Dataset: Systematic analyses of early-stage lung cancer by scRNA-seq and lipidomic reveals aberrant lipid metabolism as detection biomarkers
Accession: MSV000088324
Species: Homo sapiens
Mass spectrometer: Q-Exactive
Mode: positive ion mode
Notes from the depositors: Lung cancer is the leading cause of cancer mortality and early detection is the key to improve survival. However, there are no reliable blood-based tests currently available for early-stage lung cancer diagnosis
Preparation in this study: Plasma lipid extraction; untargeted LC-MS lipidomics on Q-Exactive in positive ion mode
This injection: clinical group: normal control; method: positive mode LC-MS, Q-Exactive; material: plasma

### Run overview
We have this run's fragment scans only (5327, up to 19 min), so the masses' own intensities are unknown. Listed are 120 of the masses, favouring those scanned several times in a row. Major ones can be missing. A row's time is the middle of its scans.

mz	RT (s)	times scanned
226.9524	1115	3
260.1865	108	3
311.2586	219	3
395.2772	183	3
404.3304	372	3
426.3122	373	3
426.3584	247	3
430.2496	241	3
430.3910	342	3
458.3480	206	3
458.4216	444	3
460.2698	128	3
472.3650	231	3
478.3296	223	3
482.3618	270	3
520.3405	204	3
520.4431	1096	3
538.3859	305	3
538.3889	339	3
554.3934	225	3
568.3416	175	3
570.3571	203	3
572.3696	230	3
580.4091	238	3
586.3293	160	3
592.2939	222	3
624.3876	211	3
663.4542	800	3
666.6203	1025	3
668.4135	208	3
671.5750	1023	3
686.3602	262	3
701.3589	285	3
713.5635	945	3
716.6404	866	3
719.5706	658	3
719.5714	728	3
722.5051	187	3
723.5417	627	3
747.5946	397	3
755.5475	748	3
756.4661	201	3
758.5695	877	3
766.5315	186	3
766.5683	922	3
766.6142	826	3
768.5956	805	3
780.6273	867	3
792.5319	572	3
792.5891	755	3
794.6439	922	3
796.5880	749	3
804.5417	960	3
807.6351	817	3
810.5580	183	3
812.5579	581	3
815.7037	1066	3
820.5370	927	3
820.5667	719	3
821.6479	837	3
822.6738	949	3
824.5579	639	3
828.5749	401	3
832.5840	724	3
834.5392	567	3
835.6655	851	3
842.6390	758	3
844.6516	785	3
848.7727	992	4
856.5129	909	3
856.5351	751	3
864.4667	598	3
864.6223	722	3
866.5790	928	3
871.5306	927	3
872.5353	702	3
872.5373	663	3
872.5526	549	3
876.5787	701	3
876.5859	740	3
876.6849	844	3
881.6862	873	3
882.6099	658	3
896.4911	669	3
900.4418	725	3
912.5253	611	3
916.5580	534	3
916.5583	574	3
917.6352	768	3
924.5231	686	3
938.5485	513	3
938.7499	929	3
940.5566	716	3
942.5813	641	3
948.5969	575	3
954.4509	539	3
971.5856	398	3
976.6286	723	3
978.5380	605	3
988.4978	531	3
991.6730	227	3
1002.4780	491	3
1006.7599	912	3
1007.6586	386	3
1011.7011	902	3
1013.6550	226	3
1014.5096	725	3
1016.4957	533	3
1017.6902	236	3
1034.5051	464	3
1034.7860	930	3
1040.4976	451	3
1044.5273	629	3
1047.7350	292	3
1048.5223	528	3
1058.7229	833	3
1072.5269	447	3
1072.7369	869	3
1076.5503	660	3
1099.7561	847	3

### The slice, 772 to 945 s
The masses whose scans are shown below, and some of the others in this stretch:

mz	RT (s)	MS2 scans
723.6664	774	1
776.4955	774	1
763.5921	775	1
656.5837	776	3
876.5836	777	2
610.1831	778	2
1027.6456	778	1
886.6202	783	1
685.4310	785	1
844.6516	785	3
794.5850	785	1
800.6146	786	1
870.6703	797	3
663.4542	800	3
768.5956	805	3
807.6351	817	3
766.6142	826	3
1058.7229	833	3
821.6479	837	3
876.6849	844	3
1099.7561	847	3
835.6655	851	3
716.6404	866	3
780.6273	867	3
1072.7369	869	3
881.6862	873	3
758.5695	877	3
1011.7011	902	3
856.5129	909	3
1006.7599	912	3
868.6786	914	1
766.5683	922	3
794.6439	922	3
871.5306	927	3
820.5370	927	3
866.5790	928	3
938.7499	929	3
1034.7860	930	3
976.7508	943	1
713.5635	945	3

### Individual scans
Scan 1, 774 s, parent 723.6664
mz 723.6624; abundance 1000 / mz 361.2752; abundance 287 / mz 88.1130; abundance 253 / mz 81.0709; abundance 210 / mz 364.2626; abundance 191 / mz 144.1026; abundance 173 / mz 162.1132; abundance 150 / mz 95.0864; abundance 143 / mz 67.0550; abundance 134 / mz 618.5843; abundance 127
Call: Fragments with one fitting formula: 95.0864 C7H11+, 88.1130 C5H14N+, 81.0709 C6H9+, 67.0550 C5H7+. Formula: undetermined. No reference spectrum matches.

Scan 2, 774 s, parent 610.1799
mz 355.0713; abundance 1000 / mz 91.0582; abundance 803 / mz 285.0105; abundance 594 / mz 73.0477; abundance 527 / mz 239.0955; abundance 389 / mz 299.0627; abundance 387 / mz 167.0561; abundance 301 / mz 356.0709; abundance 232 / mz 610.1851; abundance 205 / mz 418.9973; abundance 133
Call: Likely siloxane background ion. (p = 0.95)

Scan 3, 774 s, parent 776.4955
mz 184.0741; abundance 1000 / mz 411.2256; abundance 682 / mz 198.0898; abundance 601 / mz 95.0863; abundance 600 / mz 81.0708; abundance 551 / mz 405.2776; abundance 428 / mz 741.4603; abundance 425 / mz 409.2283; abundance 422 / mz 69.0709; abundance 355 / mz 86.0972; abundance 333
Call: Neutral losses: H2O + NH3 to 741.4603. Fragments with one fitting formula: 95.0863 C7H11+, 86.0972 C5H12N+, 81.0708 C6H9+, 69.0709 C5H9+. Formula: undetermined. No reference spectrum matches.

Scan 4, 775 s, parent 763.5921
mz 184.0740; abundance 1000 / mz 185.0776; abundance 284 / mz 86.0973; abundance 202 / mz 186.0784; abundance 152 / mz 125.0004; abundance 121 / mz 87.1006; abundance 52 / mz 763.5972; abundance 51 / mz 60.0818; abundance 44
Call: Best ion formula, uncertain: C41H84N2O8P+. (p = 0.68).
Annotated peaks: m/z 60.0818 C3H10N+; m/z 86.0973 C5H12N+; m/z 125.0004 C2H6O4P+; m/z 763.5972 precursor

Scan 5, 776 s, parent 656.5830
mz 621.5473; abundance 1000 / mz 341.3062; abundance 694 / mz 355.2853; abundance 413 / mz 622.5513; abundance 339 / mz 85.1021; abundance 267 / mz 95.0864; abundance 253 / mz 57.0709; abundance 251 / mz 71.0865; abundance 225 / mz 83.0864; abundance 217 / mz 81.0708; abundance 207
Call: Best ion formula, uncertain: C39H78NO6+.
Annotated peaks: m/z 57.0709 C4H9+; m/z 71.0865 C5H11+; m/z 81.0708 C6H9+; m/z 83.0864 C6H11+; m/z 85.1021 C6H13+; m/z 95.0864 C7H11+; m/z 341.3062 C21H41O3+; m/z 355.2853 C21H39O4+; m/z 621.5473 C39H73O5+ (loss of H2O + NH3)

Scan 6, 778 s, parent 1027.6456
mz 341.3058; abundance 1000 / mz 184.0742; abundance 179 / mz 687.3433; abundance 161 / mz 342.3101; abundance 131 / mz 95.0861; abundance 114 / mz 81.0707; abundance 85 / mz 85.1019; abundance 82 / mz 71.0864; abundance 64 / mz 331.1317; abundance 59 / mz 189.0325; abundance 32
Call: Fragments with one fitting formula: 95.0861 C7H11+, 85.1019 C6H13+, 81.0707 C6H9+, 71.0864 C5H11+. Formula: undetermined. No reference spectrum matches.

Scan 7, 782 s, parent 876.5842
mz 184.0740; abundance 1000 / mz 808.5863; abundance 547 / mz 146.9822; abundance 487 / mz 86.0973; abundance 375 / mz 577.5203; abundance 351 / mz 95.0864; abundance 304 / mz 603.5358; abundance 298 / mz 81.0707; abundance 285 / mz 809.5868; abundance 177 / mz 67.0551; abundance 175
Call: Fragments with one fitting formula: 95.0864 C7H11+, 86.0973 C5H12N+, 81.0707 C6H9+, 67.0551 C5H7+. Formula: undetermined. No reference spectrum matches.

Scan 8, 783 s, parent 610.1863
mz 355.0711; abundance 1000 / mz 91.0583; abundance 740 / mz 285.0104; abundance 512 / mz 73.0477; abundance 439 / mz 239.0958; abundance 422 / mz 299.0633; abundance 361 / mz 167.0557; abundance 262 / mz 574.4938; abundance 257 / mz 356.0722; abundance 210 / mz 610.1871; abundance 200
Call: Likely siloxane background ion. (p = 0.95)

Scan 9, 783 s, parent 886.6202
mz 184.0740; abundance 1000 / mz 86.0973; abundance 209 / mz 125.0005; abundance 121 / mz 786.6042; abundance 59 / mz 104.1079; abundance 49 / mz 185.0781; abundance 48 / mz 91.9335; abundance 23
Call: Ion C48H89NO11P+, likely [M+H]+ of C48H88NO11P; structure open. (p = 0.96). Likely class: Glycerophospholipids.
Candidates for C48H88NO11P [M+H]+, with the chance of each: CCCCCC=CCC(O)C(O)CCCCCCCC(=O)OCC(COP(=O)([O-])OCC[N+](C)(C)C)OC(=O)CCCCCCCCCCc1oc(CCCCC)c(C)c1C, p=0.06; CCCCCC=CCC=CCCCCCCCCCC(=O)OC(COC(=O)CCCCCCC1C(O)CC(O)C1C=CC(O)CCCCC)COP(=O)([O-])OCC[N+](C)(C)C, p=0.05; CCCCCC=CCC=CCCCCCCCCCC(=O)OCC(COP(=O)([O-])OCC[N+](C)(C)C)OC(=O)CCCCCCC1C(O)CC(O)C1C=CC(O)CCCCC, p=0.04; CCCCCC=CCC(O)C(O)CCCCCCCC(=O)OC(COC(=O)CCCCCCCCCCc1oc(CCCCC)c(C)c1C)COP(=O)([O-])OCC[N+](C)(C)C, p=0.04; other, p=0.81
Annotated peaks: m/z 86.0973 C5H12N+; m/z 104.1079 C5H14NO+; m/z 125.0005 C2H6O4P+; m/z 786.6042 C44H85NO8P+ (loss of C4H4O3)

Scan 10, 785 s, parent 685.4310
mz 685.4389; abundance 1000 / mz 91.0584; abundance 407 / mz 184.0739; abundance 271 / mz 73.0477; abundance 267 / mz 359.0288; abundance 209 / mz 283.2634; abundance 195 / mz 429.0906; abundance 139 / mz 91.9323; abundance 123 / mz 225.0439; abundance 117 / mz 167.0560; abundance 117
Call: Likely siloxane background ion. (p = 0.95)

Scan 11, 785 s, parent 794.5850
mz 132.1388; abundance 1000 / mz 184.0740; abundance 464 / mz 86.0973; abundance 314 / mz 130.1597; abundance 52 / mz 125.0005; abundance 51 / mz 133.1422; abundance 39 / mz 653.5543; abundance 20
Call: Fragments with one fitting formula: 132.1388 C7H18NO+, 130.1597 C8H20N+, 86.0973 C5H12N+. Formula: undetermined. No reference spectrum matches.

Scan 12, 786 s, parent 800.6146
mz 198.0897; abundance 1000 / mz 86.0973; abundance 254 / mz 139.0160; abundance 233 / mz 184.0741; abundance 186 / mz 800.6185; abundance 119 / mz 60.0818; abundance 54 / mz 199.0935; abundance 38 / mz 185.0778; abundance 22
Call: Tentatively CCCCCCCCC=CCCCCCCCC(=O)OCC(COP(=O)(OC)OCC[N+](C)(C)C)OC(=O)CCCCCCCC=CCCCCCCCC or a related isomer (C45H87NO8P, [M]+). (p = 0.59). Likely class: Glycerophospholipids.
Annotated peaks: m/z 60.0818 C3H10N+; m/z 86.0973 C5H12N+; m/z 139.0160 C3H8O4P+; m/z 198.0897 C6H17NO4P+; m/z 800.6185 precursor

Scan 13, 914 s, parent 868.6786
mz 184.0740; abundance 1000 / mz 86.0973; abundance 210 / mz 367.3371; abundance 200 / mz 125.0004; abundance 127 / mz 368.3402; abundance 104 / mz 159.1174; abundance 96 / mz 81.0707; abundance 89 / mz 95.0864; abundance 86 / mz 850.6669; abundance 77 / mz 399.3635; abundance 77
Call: [M+H]+ of PC 42:3, C50H94NO8P (rule-based lipid annotation).
Annotated peaks: m/z 81.0707 C6H9+; m/z 86.0973 C5H12N+; m/z 95.0864 C7H11+; m/z 125.0004 C2H6O4P+; m/z 159.1174 C12H15+; m/z 367.3371 C27H43+; m/z 399.3635 C28H47O+

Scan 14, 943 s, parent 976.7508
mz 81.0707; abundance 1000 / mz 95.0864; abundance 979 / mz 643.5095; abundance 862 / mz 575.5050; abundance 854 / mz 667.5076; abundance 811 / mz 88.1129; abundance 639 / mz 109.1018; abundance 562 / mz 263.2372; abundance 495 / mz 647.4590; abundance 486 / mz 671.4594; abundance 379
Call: Fragments with one fitting formula: 109.1018 C8H13+, 95.0864 C7H11+, 88.1129 C5H14N+, 81.0707 C6H9+. Formula: undetermined. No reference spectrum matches.

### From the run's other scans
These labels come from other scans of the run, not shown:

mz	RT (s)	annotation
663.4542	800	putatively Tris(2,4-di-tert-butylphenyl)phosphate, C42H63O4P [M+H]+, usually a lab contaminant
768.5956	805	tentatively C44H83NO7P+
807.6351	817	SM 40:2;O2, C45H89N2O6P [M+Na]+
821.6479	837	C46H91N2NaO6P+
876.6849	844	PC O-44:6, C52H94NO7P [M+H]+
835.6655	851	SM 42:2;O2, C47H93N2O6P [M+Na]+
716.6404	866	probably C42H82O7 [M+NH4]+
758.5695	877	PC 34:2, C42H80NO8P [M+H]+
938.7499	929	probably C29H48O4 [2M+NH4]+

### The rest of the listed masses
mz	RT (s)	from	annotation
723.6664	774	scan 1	no label
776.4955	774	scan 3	no label
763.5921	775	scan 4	tentatively C41H84N2O8P+
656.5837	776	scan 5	tentatively C39H78NO6+
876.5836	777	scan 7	no label
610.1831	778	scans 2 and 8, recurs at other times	probably a siloxane background ion (perhaps background, or a peak's tail)
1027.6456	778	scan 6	no label
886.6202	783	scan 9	probably C48H88NO11P [M+H]+
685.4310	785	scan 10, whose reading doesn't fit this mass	no label
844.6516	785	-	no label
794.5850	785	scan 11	no label
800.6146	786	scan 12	tentatively CCCCCCCCC=CCCCCCCCC(=O)OCC(COP(=O)(OC)OCC[N+](C)(C)C)OC(=O)CCCCCCCC=CCCCCCCCC or an isomer, C45H87NO8P [M]+
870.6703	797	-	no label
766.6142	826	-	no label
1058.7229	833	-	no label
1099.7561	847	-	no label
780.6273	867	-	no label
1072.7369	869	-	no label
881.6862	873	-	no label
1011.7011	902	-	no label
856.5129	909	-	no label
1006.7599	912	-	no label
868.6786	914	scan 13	PC 42:3, C50H94NO8P [M+H]+
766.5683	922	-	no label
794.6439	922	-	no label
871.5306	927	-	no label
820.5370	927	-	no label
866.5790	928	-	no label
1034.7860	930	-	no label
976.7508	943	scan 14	no label
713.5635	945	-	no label